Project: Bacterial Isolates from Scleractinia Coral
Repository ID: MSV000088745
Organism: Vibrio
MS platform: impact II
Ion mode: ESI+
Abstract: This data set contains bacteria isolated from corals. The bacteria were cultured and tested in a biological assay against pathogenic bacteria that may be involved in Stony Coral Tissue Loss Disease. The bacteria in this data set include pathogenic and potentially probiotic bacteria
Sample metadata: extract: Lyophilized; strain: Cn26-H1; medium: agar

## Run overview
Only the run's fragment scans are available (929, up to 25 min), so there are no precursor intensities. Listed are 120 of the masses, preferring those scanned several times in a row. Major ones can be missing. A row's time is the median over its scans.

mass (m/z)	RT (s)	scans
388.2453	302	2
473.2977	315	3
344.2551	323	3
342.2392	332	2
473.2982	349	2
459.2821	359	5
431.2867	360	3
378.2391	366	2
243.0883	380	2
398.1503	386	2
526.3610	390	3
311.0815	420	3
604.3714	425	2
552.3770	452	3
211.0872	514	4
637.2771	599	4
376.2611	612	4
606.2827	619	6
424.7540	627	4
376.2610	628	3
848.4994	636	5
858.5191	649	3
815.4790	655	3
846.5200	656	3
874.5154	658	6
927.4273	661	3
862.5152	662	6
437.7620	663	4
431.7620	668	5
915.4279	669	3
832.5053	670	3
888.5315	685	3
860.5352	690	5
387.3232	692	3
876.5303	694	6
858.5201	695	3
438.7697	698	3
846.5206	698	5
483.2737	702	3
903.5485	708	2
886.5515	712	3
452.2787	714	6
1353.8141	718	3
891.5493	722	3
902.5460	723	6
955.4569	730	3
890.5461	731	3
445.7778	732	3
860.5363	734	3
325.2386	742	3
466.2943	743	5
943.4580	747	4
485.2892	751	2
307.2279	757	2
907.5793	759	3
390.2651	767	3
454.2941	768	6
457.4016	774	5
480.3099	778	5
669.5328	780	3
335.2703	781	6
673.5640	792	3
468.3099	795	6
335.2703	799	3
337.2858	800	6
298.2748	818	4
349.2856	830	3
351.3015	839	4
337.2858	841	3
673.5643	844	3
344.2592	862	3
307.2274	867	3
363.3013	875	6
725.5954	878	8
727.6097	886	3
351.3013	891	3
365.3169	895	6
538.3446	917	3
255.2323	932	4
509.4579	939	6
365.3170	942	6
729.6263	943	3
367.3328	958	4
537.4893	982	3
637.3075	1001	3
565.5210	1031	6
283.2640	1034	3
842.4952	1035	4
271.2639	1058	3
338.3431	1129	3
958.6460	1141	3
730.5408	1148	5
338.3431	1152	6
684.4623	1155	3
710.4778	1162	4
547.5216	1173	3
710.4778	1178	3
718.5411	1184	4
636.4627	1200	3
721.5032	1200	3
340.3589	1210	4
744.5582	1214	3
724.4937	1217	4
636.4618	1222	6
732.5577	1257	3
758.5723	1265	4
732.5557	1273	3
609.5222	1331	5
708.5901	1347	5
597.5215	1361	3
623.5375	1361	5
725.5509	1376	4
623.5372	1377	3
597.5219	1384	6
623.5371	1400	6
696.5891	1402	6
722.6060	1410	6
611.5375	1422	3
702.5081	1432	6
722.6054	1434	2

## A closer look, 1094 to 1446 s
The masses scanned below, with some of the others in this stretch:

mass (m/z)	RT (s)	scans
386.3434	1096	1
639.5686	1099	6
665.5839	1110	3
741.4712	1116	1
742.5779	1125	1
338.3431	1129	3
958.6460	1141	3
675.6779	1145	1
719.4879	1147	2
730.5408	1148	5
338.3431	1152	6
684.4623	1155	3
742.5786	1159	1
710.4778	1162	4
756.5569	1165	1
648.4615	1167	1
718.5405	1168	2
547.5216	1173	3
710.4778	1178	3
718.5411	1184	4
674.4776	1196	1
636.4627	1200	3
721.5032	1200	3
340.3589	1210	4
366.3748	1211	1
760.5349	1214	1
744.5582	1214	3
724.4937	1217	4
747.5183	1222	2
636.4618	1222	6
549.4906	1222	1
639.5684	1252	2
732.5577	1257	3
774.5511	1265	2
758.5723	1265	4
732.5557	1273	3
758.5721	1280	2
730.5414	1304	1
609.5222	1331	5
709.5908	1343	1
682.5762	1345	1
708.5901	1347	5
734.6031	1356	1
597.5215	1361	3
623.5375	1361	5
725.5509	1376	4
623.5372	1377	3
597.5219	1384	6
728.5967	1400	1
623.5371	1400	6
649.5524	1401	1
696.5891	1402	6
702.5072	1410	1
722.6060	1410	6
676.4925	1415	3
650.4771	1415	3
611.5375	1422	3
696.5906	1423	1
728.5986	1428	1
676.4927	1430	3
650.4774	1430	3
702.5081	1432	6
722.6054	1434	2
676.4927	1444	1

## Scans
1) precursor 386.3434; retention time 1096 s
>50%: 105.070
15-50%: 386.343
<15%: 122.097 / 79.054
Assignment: Tentatively the lipid FA 18:1 amide of phenethylamine (C26H43NO, [M+H]+).
Assigned peaks:
- m/z 105.070 C8H9+
- m/z 122.097 C8H12N+
- m/z 386.343 C26H44NO+ precursor

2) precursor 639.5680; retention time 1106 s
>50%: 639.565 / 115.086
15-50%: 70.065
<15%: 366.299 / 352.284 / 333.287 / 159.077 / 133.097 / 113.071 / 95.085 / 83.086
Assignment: Likely formula C38H74N2O5 ([M+H]+, ion C38H75N2O5+).
Possible structures for C38H74N2O5 [M+H]+ (probability):
- CCCCCCCCCCCCCCCCC(=O)OC(CCCCCCCCCCCCC)CC(=O)NC(CCCN)C(=O)O (in silico): 8%
- CCCCCCCCCCCCCCCCC(=O)OC(CCCCCCCC)CCCCCCC(=O)NC(CCCN)C(=O)O: 3%
- CC(C)CCCCCCCCCCCCCC(=O)OC(CCCCCCCCCCC(C)C)CC(=O)NC(CCCN)C(=O)O (in silico): 3%
- not listed: 86%
Assigned peaks:
- m/z 70.065 C4H8N+
- m/z 115.086 C5H11N2O+
- m/z 133.097 C5H13N2O2+
- m/z 159.077 C6H11N2O3+
- m/z 352.284 C21H38NO3+
- m/z 639.565 C38H75N2O5+ precursor

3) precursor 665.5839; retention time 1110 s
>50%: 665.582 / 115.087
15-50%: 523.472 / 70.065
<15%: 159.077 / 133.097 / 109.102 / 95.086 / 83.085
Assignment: [M+H]+ of C40H76N2O5; a weak lead is CCCCCCCCCC=CCCCCCCCCCC(=O)OC(CCCCCC)CCCCCCC(=O)NC(CCCN)C(=O)O or something close to it.
Assigned peaks:
- m/z 70.065 C4H8N+
- m/z 95.086 C7H11+
- m/z 109.102 C8H13+
- m/z 115.087 C5H11N2O+
- m/z 133.097 C5H13N2O2+
- m/z 523.472 C33H63O4+ loss of C7H14N2O
- m/z 665.582 C40H77N2O5+ precursor

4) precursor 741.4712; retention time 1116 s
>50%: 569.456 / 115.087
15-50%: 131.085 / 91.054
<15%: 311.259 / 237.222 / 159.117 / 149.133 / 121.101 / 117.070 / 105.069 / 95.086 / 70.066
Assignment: By mass alone: 159.117 C12H15+, 149.133 C11H17+, 131.085 C10H11+, 121.101 C9H13+, 117.070 C9H9+, 115.087 C5H11N2O+, 105.069 C8H9+, 95.086 C7H11+, 91.054 C7H7+, 70.066 C4H8N+. Possible markers: 91.054 (benzyl or tropylium). Tentative formulas, best first: C42H65N2O9+ 0.12.

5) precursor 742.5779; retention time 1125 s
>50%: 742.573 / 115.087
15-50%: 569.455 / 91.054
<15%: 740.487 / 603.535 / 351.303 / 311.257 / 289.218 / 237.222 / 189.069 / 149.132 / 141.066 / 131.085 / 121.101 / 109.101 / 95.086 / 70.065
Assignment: By mass alone: 131.085 C10H11+, 121.101 C9H13+, 115.087 C5H11N2O+, 109.101 C8H13+, 95.086 C7H11+, 91.054 C7H7+, 70.065 C4H8N+. Possible markers: 91.054 (benzyl or tropylium).

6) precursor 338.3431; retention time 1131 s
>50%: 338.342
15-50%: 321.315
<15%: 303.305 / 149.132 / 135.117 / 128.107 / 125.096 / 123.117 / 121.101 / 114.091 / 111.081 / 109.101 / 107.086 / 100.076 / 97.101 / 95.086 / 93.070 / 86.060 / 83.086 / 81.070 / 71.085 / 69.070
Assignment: Likely formula C22H43NO ([M+H]+, ion C22H44NO+).
Assigned peaks:
- m/z 69.070 C5H9+
- m/z 71.085 C5H11+
- m/z 81.070 C6H9+
- m/z 83.086 C6H11+
- m/z 86.060 C4H8NO+
- m/z 93.070 C7H9+
- m/z 95.086 C7H11+
- m/z 97.101 C7H13+
- m/z 100.076 C5H10NO+
- m/z 107.086 C8H11+
- m/z 109.101 C8H13+
- m/z 111.081 C7H11O+
- m/z 114.091 C6H12NO+
- m/z 121.101 C9H13+
- m/z 123.117 C9H15+
- m/z 125.096 C8H13O+
- m/z 128.107 C7H14NO+
- m/z 135.117 C10H15+
- m/z 149.132 C11H17+
- m/z 303.305 C22H39+ loss of H2O + NH3
- m/z 321.315 C22H41O+ loss of NH3
- m/z 338.342 C22H44NO+ precursor

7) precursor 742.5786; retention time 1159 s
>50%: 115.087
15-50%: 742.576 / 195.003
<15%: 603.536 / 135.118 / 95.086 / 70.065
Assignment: By mass alone: 115.087 C5H11N2O+, 95.086 C7H11+, 70.065 C4H8N+.

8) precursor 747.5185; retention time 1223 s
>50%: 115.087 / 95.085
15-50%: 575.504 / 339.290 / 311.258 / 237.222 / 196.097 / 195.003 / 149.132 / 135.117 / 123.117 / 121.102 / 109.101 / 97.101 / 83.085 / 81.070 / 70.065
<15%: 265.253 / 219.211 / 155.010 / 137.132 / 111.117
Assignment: By mass alone: 149.132 C11H17+, 137.132 C10H17+, 135.117 C10H15+, 123.117 C9H15+, 121.102 C9H13+, 115.087 C5H11N2O+, 111.117 C8H15+, 109.101 C8H13+, 97.101 C7H13+, 95.085 C7H11+, 83.085 C6H11+, 81.070 C6H9+, 70.065 C4H8N+. Possible markers: 70.065 (proline immonium). Tentative formulas, best first: C42H71N2O9+ 0.14.

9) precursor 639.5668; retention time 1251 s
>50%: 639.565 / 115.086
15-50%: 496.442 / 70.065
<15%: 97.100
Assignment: Likely formula C38H74N2O5 ([M+H]+, ion C38H75N2O5+).
Possible structures for C38H74N2O5 [M+H]+ (probability):
- CCCCCCCCCCCCCCCCC(=O)OC(CCCCCCCCCCCCC)CC(=O)NC(CCCN)C(=O)O (in silico): 8%
- CCCCCCCCCCCCCCCCC(=O)OC(CCCCCCCC)CCCCCCC(=O)NC(CCCN)C(=O)O: 3%
- CC(C)CCCCCCCCCCCCCC(=O)OC(CCCCCCCCCCC(C)C)CC(=O)NC(CCCN)C(=O)O (in silico): 3%
- not listed: 86%
Assigned peaks:
- m/z 70.065 C4H8N+
- m/z 115.086 C5H11N2O+
- m/z 639.565 C38H75N2O5+ precursor

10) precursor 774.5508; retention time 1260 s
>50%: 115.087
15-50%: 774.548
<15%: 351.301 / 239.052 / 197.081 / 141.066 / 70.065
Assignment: By mass alone: 115.087 C5H11N2O+, 70.065 C4H8N+.

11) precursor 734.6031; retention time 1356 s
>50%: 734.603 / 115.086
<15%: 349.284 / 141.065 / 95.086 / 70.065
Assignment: By mass alone: 115.086 C5H11N2O+, 95.086 C7H11+, 70.065 C4H8N+.

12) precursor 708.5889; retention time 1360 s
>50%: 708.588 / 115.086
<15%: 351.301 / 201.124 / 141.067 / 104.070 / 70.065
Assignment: By mass alone: 115.086 C5H11N2O+, 70.065 C4H8N+.

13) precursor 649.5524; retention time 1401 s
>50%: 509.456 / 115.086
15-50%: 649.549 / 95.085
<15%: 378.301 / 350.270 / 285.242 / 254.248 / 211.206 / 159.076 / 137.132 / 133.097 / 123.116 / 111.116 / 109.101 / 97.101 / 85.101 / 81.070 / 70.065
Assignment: [M+H]+ of C39H72N2O5; a weak lead is CCCCCCCC=CCC=CCCCCCCCCCCCC(=O)OC(CCC)CCCCCC(=O)NC(CCCN)C(=O)O or something close to it.
Assigned peaks:
- m/z 70.065 C4H8N+
- m/z 81.070 C6H9+
- m/z 85.101 C6H13+
- m/z 95.085 C7H11+
- m/z 97.101 C7H13+
- m/z 109.101 C8H13+
- m/z 115.086 C5H11N2O+
- m/z 123.116 C9H15+
- m/z 133.097 C5H13N2O2+
- m/z 211.206 C14H27O+
- m/z 254.248 C16H32NO+
- m/z 509.456 C32H61O4+ loss of C7H12N2O
- m/z 649.549 C39H73N2O5+ precursor

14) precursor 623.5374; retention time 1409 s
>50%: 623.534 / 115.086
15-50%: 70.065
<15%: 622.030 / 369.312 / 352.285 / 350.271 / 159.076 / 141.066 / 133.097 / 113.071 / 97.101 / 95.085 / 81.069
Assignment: Likely formula C37H70N2O5 ([M+H]+, ion C37H71N2O5+). Likely class: Carboxylic acids and derivatives.
Possible structures for C37H70N2O5 [M+H]+ (probability):
- CCCCCCC=CCCCCCCCC(=O)OC(CCCCCCCCCCCCC)CC(=O)NC(CCCN)C(=O)O (in silico): 12%
- CCCCCCC=CCCCCCCCC(=O)OC(CCCCCCCC)CCCCCCC(=O)NC(CCCN)C(=O)O: 10%
- CCCCCCC=CCCCCCCCC(=O)OC(CCCCCCC)CCCCCCCC(=O)NC(CCCN)C(=O)O (in silico): 3%
- not listed: 75%
Assigned peaks:
- m/z 70.065 C4H8N+
- m/z 115.086 C5H11N2O+
- m/z 133.097 C5H13N2O2+
- m/z 352.285 C21H38NO3+
- m/z 623.534 C37H71N2O5+ precursor

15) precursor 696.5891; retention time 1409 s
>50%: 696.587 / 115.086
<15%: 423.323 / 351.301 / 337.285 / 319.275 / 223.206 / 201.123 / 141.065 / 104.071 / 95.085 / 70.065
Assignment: Best ion formula, uncertain: C40H78N3O6+.
Assigned peaks:
- m/z 70.065 C4H8N+
- m/z 104.071 C4H10NO2+
- m/z 115.086 C5H11N2O+
- m/z 141.065 C6H9N2O2+
- m/z 201.123 C9H17N2O3+
- m/z 223.206 C15H27O+
- m/z 319.275 C20H35N2O+
- m/z 337.285 C20H37N2O2+
- m/z 351.301 C21H39N2O2+
- m/z 696.587 C40H78N3O6+ precursor

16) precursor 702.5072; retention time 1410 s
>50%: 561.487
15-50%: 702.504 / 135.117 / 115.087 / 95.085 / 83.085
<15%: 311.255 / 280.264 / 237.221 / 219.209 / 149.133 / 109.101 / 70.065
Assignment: Level 3: PE 33:2 | C38H72NO8P | [M+H]+.
Assigned peaks:
- m/z 70.065 C4H8N+
- m/z 83.085 C6H11+
- m/z 95.085 C7H11+
- m/z 109.101 C8H13+
- m/z 135.117 C10H15+
- m/z 149.133 C11H17+
- m/z 237.221 C16H29O+
- m/z 280.264 C18H34NO+
- m/z 561.487 C36H65O4+ loss of C2H8NO4P
- m/z 702.504 C38H73NO8P+ precursor

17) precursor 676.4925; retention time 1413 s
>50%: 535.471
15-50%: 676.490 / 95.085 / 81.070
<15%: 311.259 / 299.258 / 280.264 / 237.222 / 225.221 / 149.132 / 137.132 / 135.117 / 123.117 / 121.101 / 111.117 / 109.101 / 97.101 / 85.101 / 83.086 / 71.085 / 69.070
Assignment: phosphatidylethanolamine; PE 31:1; C36H70NO8P; [M+H]+.
Assigned peaks:
- m/z 69.070 C5H9+
- m/z 71.085 C5H11+
- m/z 81.070 C6H9+
- m/z 83.086 C6H11+
- m/z 85.101 C6H13+
- m/z 95.085 C7H11+
- m/z 97.101 C7H13+
- m/z 109.101 C8H13+
- m/z 111.117 C8H15+
- m/z 121.101 C9H13+
- m/z 123.117 C9H15+
- m/z 135.117 C10H15+
- m/z 137.132 C10H17+
- m/z 149.132 C11H17+
- m/z 225.221 C15H29O+
- m/z 237.222 C16H29O+
- m/z 280.264 C18H34NO+
- m/z 299.258 C18H35O3+
- m/z 311.259 C19H35O3+
- m/z 535.471 C34H63O4+ loss of C2H8NO4P
- m/z 676.490 C36H71NO8P+ precursor

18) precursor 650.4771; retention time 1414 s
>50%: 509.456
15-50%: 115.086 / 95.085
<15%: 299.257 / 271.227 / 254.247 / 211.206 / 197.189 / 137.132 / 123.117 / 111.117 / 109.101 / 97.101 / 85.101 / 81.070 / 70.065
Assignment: Lipid: PE 29:0 (C34H68NO8P, [M+H]+). Only the total of carbons and double bonds is known.
Assigned peaks:
- m/z 70.065 C4H8N+
- m/z 81.070 C6H9+
- m/z 85.101 C6H13+
- m/z 95.085 C7H11+
- m/z 97.101 C7H13+
- m/z 109.101 C8H13+
- m/z 123.117 C9H15+
- m/z 197.189 C13H25O+
- m/z 211.206 C14H27O+
- m/z 254.247 C16H32NO+
- m/z 509.456 C32H61O4+ loss of C2H8NO4P

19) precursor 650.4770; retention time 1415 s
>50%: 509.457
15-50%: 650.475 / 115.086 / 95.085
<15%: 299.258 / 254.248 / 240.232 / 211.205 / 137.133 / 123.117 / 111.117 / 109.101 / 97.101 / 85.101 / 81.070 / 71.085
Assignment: Lipid: PE 29:0 (C34H68NO8P, [M+H]+).
Assigned peaks:
- m/z 71.085 C5H11+
- m/z 81.070 C6H9+
- m/z 85.101 C6H13+
- m/z 95.085 C7H11+
- m/z 97.101 C7H13+
- m/z 109.101 C8H13+
- m/z 111.117 C8H15+
- m/z 123.117 C9H15+
- m/z 211.205 C14H27O+
- m/z 240.232 C15H30NO+
- m/z 254.248 C16H32NO+
- m/z 509.457 C32H61O4+ loss of C2H8NO4P
- m/z 650.475 C34H69NO8P+ precursor

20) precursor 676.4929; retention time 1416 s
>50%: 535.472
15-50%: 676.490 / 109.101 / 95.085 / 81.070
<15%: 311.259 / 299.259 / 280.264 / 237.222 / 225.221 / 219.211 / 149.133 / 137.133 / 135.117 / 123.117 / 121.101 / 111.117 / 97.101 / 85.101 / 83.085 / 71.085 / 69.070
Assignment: [M+H]+ of PE 31:1, C36H70NO8P (rule-based lipid annotation).
Assigned peaks:
- m/z 69.070 C5H9+
- m/z 71.085 C5H11+
- m/z 81.070 C6H9+
- m/z 83.085 C6H11+
- m/z 85.101 C6H13+
- m/z 95.085 C7H11+
- m/z 97.101 C7H13+
- m/z 109.101 C8H13+
- m/z 111.117 C8H15+
- m/z 121.101 C9H13+
- m/z 123.117 C9H15+
- m/z 135.117 C10H15+
- m/z 137.133 C10H17+
- m/z 149.133 C11H17+
- m/z 225.221 C15H29O+
- m/z 237.222 C16H29O+
- m/z 280.264 C18H34NO+
- m/z 299.259 C18H35O3+
- m/z 535.472 C34H63O4+ loss of C2H8NO4P
- m/z 676.490 C36H71NO8P+ precursor

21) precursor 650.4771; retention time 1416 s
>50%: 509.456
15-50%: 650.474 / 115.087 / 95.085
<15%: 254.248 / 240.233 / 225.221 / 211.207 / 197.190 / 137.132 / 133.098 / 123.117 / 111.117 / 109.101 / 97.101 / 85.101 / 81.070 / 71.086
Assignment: [M+H]+ of PE 29:0, C34H68NO8P (rule-based lipid annotation). Sum composition; the individual chains are not resolved.
Assigned peaks:
- m/z 71.086 C5H11+
- m/z 81.070 C6H9+
- m/z 85.101 C6H13+
- m/z 95.085 C7H11+
- m/z 97.101 C7H13+
- m/z 109.101 C8H13+
- m/z 123.117 C9H15+
- m/z 240.233 C15H30NO+
- m/z 254.248 C16H32NO+
- m/z 509.456 C32H61O4+ loss of C2H8NO4P
- m/z 650.474 C34H69NO8P+ precursor

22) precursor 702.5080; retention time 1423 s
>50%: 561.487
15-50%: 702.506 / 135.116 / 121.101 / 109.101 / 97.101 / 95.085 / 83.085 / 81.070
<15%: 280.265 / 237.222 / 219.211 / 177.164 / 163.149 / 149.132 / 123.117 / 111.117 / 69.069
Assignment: Level 3: PE 33:2 | C38H72NO8P | [M+H]+. Sum composition; the individual chains are not resolved.
Assigned peaks:
- m/z 69.069 C5H9+
- m/z 81.070 C6H9+
- m/z 83.085 C6H11+
- m/z 95.085 C7H11+
- m/z 97.101 C7H13+
- m/z 109.101 C8H13+
- m/z 111.117 C8H15+
- m/z 121.101 C9H13+
- m/z 123.117 C9H15+
- m/z 135.116 C10H15+
- m/z 149.132 C11H17+
- m/z 163.149 C12H19+
- m/z 219.211 C16H27+
- m/z 561.487 C36H65O4+ loss of C2H8NO4P
- m/z 702.506 C38H73NO8P+ precursor

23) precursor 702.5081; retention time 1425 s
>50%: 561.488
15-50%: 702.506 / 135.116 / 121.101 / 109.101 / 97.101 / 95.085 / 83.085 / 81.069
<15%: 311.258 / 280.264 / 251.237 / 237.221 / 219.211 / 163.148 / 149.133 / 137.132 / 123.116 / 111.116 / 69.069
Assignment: PE 33:2, C38H72NO8P, [M+H]+; phosphatidylethanolamine by its class-specific fragments.
Assigned peaks:
- m/z 69.069 C5H9+
- m/z 81.069 C6H9+
- m/z 83.085 C6H11+
- m/z 95.085 C7H11+
- m/z 97.101 C7H13+
- m/z 109.101 C8H13+
- m/z 111.116 C8H15+
- m/z 121.101 C9H13+
- m/z 123.116 C9H15+
- m/z 135.116 C10H15+
- m/z 137.132 C10H17+
- m/z 149.133 C11H17+
- m/z 163.148 C12H19+
- m/z 219.211 C16H27+
- m/z 237.221 C16H29O+
- m/z 251.237 C17H31O+
- m/z 280.264 C18H34NO+
- m/z 311.258 C19H35O3+
- m/z 561.488 C36H65O4+ loss of C2H8NO4P
- m/z 702.506 C38H73NO8P+ precursor

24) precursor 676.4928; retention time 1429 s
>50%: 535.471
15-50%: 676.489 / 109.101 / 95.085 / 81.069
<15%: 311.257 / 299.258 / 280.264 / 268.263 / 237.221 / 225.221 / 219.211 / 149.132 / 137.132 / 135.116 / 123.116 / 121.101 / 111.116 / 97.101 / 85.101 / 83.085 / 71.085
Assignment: PE 31:1, C36H70NO8P, [M+H]+; phosphatidylethanolamine by its class-specific fragments. Only the total of carbons and double bonds is known.
Assigned peaks:
- m/z 71.085 C5H11+
- m/z 81.069 C6H9+
- m/z 83.085 C6H11+
- m/z 85.101 C6H13+
- m/z 95.085 C7H11+
- m/z 97.101 C7H13+
- m/z 109.101 C8H13+
- m/z 111.116 C8H15+
- m/z 121.101 C9H13+
- m/z 123.116 C9H15+
- m/z 135.116 C10H15+
- m/z 137.132 C10H17+
- m/z 149.132 C11H17+
- m/z 225.221 C15H29O+
- m/z 237.221 C16H29O+
- m/z 280.264 C18H34NO+
- m/z 299.258 C18H35O3+
- m/z 311.257 C19H35O3+
- m/z 535.471 C34H63O4+ loss of C2H8NO4P
- m/z 676.489 C36H71NO8P+ precursor

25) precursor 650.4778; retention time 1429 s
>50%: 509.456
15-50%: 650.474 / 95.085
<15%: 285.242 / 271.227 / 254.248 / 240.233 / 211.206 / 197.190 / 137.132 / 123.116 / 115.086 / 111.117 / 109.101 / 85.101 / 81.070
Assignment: [M+H]+ of PE 29:0, C34H68NO8P (rule-based lipid annotation).
Assigned peaks:
- m/z 81.070 C6H9+
- m/z 85.101 C6H13+
- m/z 95.085 C7H11+
- m/z 109.101 C8H13+
- m/z 123.116 C9H15+
- m/z 211.206 C14H27O+
- m/z 240.233 C15H30NO+
- m/z 254.248 C16H32NO+
- m/z 509.456 C32H61O4+ loss of C2H8NO4P
- m/z 650.474 C34H69NO8P+ precursor

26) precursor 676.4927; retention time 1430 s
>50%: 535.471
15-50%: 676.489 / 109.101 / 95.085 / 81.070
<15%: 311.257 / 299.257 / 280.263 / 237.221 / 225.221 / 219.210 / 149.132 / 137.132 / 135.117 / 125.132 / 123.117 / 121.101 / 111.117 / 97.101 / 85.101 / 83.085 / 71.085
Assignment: Fragments are those of a phosphatidylethanolamine. Mass fits PE 31:1, C36H70NO8P, as [M+H]+.
Assigned peaks:
- m/z 71.085 C5H11+
- m/z 81.070 C6H9+
- m/z 83.085 C6H11+
- m/z 85.101 C6H13+
- m/z 95.085 C7H11+
- m/z 97.101 C7H13+
- m/z 109.101 C8H13+
- m/z 111.117 C8H15+
- m/z 121.101 C9H13+
- m/z 123.117 C9H15+
- m/z 135.117 C10H15+
- m/z 137.132 C10H17+
- m/z 225.221 C15H29O+
- m/z 237.221 C16H29O+
- m/z 280.263 C18H34NO+
- m/z 299.257 C18H35O3+
- m/z 311.257 C19H35O3+
- m/z 535.471 C34H63O4+ loss of C2H8NO4P
- m/z 676.489 C36H71NO8P+ precursor

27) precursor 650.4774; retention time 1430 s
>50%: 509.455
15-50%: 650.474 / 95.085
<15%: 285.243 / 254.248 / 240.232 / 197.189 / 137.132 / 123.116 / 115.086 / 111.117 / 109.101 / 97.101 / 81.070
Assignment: Level 3: PE 29:0 | C34H68NO8P | [M+H]+. Only the total of carbons and double bonds is known.
Assigned peaks:
- m/z 81.070 C6H9+
- m/z 95.085 C7H11+
- m/z 97.101 C7H13+
- m/z 109.101 C8H13+
- m/z 123.116 C9H15+
- m/z 254.248 C16H32NO+
- m/z 509.455 C32H61O4+ loss of C2H8NO4P
- m/z 650.474 C34H69NO8P+ precursor

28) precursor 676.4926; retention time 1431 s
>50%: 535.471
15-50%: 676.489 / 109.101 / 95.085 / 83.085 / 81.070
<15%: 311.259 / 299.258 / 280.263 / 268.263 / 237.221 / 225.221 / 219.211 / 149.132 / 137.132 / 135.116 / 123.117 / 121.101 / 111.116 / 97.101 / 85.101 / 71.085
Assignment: Level 3: PE 31:1 | C36H70NO8P | [M+H]+.
Assigned peaks:
- m/z 71.085 C5H11+
- m/z 81.070 C6H9+
- m/z 83.085 C6H11+
- m/z 85.101 C6H13+
- m/z 95.085 C7H11+
- m/z 97.101 C7H13+
- m/z 109.101 C8H13+
- m/z 111.116 C8H15+
- m/z 121.101 C9H13+
- m/z 123.117 C9H15+
- m/z 135.116 C10H15+
- m/z 137.132 C10H17+
- m/z 149.132 C11H17+
- m/z 219.211 C16H27+
- m/z 225.221 C15H29O+
- m/z 237.221 C16H29O+
- m/z 280.263 C18H34NO+
- m/z 299.258 C18H35O3+
- m/z 311.259 C19H35O3+
- m/z 535.471 C34H63O4+ loss of C2H8NO4P
- m/z 676.489 C36H71NO8P+ precursor

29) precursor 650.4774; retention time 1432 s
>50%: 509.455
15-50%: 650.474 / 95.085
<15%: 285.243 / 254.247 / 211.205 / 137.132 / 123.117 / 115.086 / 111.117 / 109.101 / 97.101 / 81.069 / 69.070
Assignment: Level 3: PE 29:0 | C34H68NO8P | [M+H]+.
Assigned peaks:
- m/z 81.069 C6H9+
- m/z 95.085 C7H11+
- m/z 97.101 C7H13+
- m/z 109.101 C8H13+
- m/z 123.117 C9H15+
- m/z 211.205 C14H27O+
- m/z 254.247 C16H32NO+
- m/z 509.455 C32H61O4+ loss of C2H8NO4P
- m/z 650.474 C34H69NO8P+ precursor

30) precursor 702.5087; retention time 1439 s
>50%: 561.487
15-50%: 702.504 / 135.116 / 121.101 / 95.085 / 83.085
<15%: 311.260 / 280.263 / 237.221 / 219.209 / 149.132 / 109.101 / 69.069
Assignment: PE 33:2, C38H72NO8P, [M+H]+; phosphatidylethanolamine by its class-specific fragments.
Assigned peaks:
- m/z 69.069 C5H9+
- m/z 83.085 C6H11+
- m/z 95.085 C7H11+
- m/z 109.101 C8H13+
- m/z 121.101 C9H13+
- m/z 135.116 C10H15+
- m/z 149.132 C11H17+
- m/z 237.221 C16H29O+
- m/z 280.263 C18H34NO+
- m/z 561.487 C36H65O4+ loss of C2H8NO4P
- m/z 702.504 C38H73NO8P+ precursor

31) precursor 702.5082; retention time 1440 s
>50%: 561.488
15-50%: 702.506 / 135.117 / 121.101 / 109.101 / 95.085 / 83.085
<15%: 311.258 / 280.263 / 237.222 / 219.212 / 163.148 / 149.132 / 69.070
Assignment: PE 33:2, C38H72NO8P, [M+H]+; phosphatidylethanolamine by its class-specific fragments.
Assigned peaks:
- m/z 69.070 C5H9+
- m/z 83.085 C6H11+
- m/z 95.085 C7H11+
- m/z 109.101 C8H13+
- m/z 121.101 C9H13+
- m/z 135.117 C10H15+
- m/z 149.132 C11H17+
- m/z 163.148 C12H19+
- m/z 280.263 C18H34NO+
- m/z 311.258 C19H35O3+
- m/z 561.488 C36H65O4+ loss of C2H8NO4P
- m/z 702.506 C38H73NO8P+ precursor

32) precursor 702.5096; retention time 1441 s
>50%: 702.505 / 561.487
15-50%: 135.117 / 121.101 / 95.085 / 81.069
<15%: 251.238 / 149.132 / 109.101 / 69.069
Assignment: Lipid: PE 33:2 (C38H72NO8P, [M+H]+). Only the total of carbons and double bonds is known.
Assigned peaks:
- m/z 69.069 C5H9+
- m/z 81.069 C6H9+
- m/z 95.085 C7H11+
- m/z 109.101 C8H13+
- m/z 121.101 C9H13+
- m/z 135.117 C10H15+
- m/z 149.132 C11H17+
- m/z 251.238 C17H31O+
- m/z 561.487 C36H65O4+ loss of C2H8NO4P
- m/z 702.505 C38H73NO8P+ precursor

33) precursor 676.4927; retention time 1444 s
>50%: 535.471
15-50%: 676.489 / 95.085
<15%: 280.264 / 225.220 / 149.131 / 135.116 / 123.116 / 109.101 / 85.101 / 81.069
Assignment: Level 3: PE 31:1 | C36H70NO8P | [M+H]+. Sum composition; the individual chains are not resolved.
Assigned peaks:
- m/z 81.069 C6H9+
- m/z 85.101 C6H13+
- m/z 95.085 C7H11+
- m/z 109.101 C8H13+
- m/z 123.116 C9H15+
- m/z 135.116 C10H15+
- m/z 149.131 C11H17+
- m/z 225.220 C15H29O+
- m/z 280.264 C18H34NO+
- m/z 535.471 C34H63O4+ loss of C2H8NO4P
- m/z 676.489 C36H71NO8P+ precursor

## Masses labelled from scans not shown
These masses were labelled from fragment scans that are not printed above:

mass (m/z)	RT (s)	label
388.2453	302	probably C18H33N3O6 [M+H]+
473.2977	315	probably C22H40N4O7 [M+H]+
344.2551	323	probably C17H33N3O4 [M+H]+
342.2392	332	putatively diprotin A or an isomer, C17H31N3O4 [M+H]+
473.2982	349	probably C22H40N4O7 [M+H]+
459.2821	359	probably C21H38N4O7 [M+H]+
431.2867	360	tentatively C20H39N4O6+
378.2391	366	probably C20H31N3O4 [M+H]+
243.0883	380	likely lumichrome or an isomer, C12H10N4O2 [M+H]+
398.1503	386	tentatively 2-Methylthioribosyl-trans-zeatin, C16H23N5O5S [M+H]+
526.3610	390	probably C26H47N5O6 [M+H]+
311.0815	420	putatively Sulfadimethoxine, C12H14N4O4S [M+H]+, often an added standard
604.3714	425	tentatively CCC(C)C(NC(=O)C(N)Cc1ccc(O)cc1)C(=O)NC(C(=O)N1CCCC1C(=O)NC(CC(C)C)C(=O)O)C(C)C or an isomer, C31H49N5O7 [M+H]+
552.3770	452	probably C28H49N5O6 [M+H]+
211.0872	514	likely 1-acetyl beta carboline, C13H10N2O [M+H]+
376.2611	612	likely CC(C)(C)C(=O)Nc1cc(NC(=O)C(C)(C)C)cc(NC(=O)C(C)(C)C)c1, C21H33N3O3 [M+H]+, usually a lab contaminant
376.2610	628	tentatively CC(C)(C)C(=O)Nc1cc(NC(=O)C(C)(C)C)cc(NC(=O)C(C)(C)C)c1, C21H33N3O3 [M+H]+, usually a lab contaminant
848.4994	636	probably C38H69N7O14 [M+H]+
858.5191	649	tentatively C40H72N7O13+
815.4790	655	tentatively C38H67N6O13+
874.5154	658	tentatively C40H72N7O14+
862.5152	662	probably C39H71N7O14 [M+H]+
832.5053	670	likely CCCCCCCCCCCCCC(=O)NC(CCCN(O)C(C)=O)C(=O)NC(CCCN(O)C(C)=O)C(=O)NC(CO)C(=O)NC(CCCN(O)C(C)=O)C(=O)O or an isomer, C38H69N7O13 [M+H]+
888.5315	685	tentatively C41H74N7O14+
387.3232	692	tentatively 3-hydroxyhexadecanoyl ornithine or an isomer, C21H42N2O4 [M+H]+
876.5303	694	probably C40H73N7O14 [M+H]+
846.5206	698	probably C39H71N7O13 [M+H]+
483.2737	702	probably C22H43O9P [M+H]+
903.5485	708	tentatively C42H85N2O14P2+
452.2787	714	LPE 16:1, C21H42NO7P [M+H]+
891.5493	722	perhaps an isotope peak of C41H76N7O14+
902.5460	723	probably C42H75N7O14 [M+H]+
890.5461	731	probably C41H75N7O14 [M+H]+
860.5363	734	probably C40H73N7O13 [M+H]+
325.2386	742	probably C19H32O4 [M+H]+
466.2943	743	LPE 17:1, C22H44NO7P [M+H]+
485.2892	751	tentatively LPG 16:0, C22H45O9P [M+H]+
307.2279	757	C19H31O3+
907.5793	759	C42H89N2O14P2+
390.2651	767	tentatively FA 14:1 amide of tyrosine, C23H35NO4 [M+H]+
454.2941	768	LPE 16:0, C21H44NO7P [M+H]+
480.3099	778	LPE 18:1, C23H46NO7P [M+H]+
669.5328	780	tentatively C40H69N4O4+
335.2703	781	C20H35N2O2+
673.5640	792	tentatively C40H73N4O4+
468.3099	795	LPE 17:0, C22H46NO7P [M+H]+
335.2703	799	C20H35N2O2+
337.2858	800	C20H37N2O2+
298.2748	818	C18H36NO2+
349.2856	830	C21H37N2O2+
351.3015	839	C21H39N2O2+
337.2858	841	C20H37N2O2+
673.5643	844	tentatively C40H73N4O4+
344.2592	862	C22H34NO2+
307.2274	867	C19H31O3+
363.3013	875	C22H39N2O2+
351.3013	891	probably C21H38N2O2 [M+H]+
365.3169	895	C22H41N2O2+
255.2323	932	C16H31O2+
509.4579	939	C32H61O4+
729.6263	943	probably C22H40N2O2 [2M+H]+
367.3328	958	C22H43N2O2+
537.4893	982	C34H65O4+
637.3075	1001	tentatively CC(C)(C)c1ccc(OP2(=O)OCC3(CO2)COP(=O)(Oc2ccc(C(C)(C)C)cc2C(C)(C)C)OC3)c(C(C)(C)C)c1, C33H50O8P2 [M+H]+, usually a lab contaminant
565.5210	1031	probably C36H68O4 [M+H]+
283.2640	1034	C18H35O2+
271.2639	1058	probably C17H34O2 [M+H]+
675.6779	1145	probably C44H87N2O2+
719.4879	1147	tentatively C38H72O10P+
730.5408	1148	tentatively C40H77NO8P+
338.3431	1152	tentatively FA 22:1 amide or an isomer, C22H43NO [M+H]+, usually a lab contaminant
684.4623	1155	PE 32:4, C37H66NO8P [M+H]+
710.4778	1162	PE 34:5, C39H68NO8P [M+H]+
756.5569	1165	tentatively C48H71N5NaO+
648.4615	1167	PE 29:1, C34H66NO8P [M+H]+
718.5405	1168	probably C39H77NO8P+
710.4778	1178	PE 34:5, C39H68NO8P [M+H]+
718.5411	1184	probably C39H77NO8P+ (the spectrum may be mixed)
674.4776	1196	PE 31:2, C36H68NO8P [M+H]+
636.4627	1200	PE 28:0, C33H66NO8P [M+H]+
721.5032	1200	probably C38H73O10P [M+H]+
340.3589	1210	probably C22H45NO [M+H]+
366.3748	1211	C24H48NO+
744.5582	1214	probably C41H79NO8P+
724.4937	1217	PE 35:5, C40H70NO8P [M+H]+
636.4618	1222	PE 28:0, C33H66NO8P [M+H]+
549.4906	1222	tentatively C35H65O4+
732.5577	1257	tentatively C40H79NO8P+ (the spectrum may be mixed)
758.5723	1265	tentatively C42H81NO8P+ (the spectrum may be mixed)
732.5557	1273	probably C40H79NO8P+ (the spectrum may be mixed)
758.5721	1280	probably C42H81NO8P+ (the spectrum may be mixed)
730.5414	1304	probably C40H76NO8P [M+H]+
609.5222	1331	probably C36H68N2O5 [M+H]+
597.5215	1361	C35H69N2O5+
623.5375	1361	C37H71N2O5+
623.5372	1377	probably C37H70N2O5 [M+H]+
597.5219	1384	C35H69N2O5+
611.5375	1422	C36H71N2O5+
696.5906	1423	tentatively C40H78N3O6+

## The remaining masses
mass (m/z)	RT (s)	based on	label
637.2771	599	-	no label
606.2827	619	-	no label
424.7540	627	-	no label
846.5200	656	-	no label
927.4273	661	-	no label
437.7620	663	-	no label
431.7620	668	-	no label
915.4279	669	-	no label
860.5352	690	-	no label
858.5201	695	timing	probably [M+H-H2O]+ of the molecule that gives 876.5303 (C40H73N7O14)
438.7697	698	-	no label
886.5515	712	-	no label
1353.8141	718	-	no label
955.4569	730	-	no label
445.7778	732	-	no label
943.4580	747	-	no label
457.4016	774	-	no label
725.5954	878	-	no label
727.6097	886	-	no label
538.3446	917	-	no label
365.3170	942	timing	probably [M+H]+ of the molecule that gives 729.6263 (C22H40N2O2)
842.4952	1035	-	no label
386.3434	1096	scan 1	tentatively FA 18:1 amide of phenethylamine, C26H43NO [M+H]+
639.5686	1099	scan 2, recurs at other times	probably C38H74N2O5 [M+H]+ (perhaps background, or a peak's tail)
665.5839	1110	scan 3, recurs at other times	tentatively CCCCCCCCCC=CCCCCCCCCCC(=O)OC(CCCCCC)CCCCCCC(=O)NC(CCCN)C(=O)O or an isomer, C40H76N2O5 [M+H]+ (perhaps background, or a peak's tail)
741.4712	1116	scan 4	no label
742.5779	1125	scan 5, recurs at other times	no label (perhaps background, or a peak's tail)
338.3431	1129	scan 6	probably C22H43NO [M+H]+
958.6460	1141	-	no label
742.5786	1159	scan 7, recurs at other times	no label (perhaps background, or a peak's tail)
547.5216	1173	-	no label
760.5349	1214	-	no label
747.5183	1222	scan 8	no label
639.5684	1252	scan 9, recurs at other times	probably C38H74N2O5 [M+H]+ (perhaps background, or a peak's tail)
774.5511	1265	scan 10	no label
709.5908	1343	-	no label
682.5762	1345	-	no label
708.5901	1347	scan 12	no label
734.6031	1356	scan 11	no label
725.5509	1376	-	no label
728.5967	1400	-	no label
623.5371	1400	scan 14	probably C37H70N2O5 [M+H]+
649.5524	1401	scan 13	tentatively CCCCCCCC=CCC=CCCCCCCCCCCCC(=O)OC(CCC)CCCCCC(=O)NC(CCCN)C(=O)O or an isomer, C39H72N2O5 [M+H]+
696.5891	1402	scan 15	tentatively C40H78N3O6+
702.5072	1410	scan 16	PE 33:2, C38H72NO8P [M+H]+
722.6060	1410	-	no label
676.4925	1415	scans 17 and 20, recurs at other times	PE 31:1, C36H70NO8P [M+H]+ (perhaps background, or a peak's tail)
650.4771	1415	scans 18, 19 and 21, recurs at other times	PE 29:0, C34H68NO8P [M+H]+ (perhaps background, or a peak's tail)
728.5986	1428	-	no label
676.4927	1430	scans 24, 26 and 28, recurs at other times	PE 31:1, C36H70NO8P [M+H]+ (perhaps background, or a peak's tail)
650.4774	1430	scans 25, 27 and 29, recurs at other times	PE 29:0, C34H68NO8P [M+H]+ (perhaps background, or a peak's tail)
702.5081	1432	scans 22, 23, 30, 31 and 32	PE 33:2, C38H72NO8P [M+H]+
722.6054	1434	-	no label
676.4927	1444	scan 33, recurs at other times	PE 31:1, C36H70NO8P [M+H]+ (perhaps background, or a peak's tail)

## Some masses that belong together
- At 694 s, 2 masses probably come from one molecule, C40H73N7O14: 876.5303 [M+H]+ and 858.5201 [M+H-H2O]+.
- At 943 s, 2 masses probably come from one molecule, C22H40N2O2: 729.6263 [2M+H]+ and 365.3170 [M+H]+.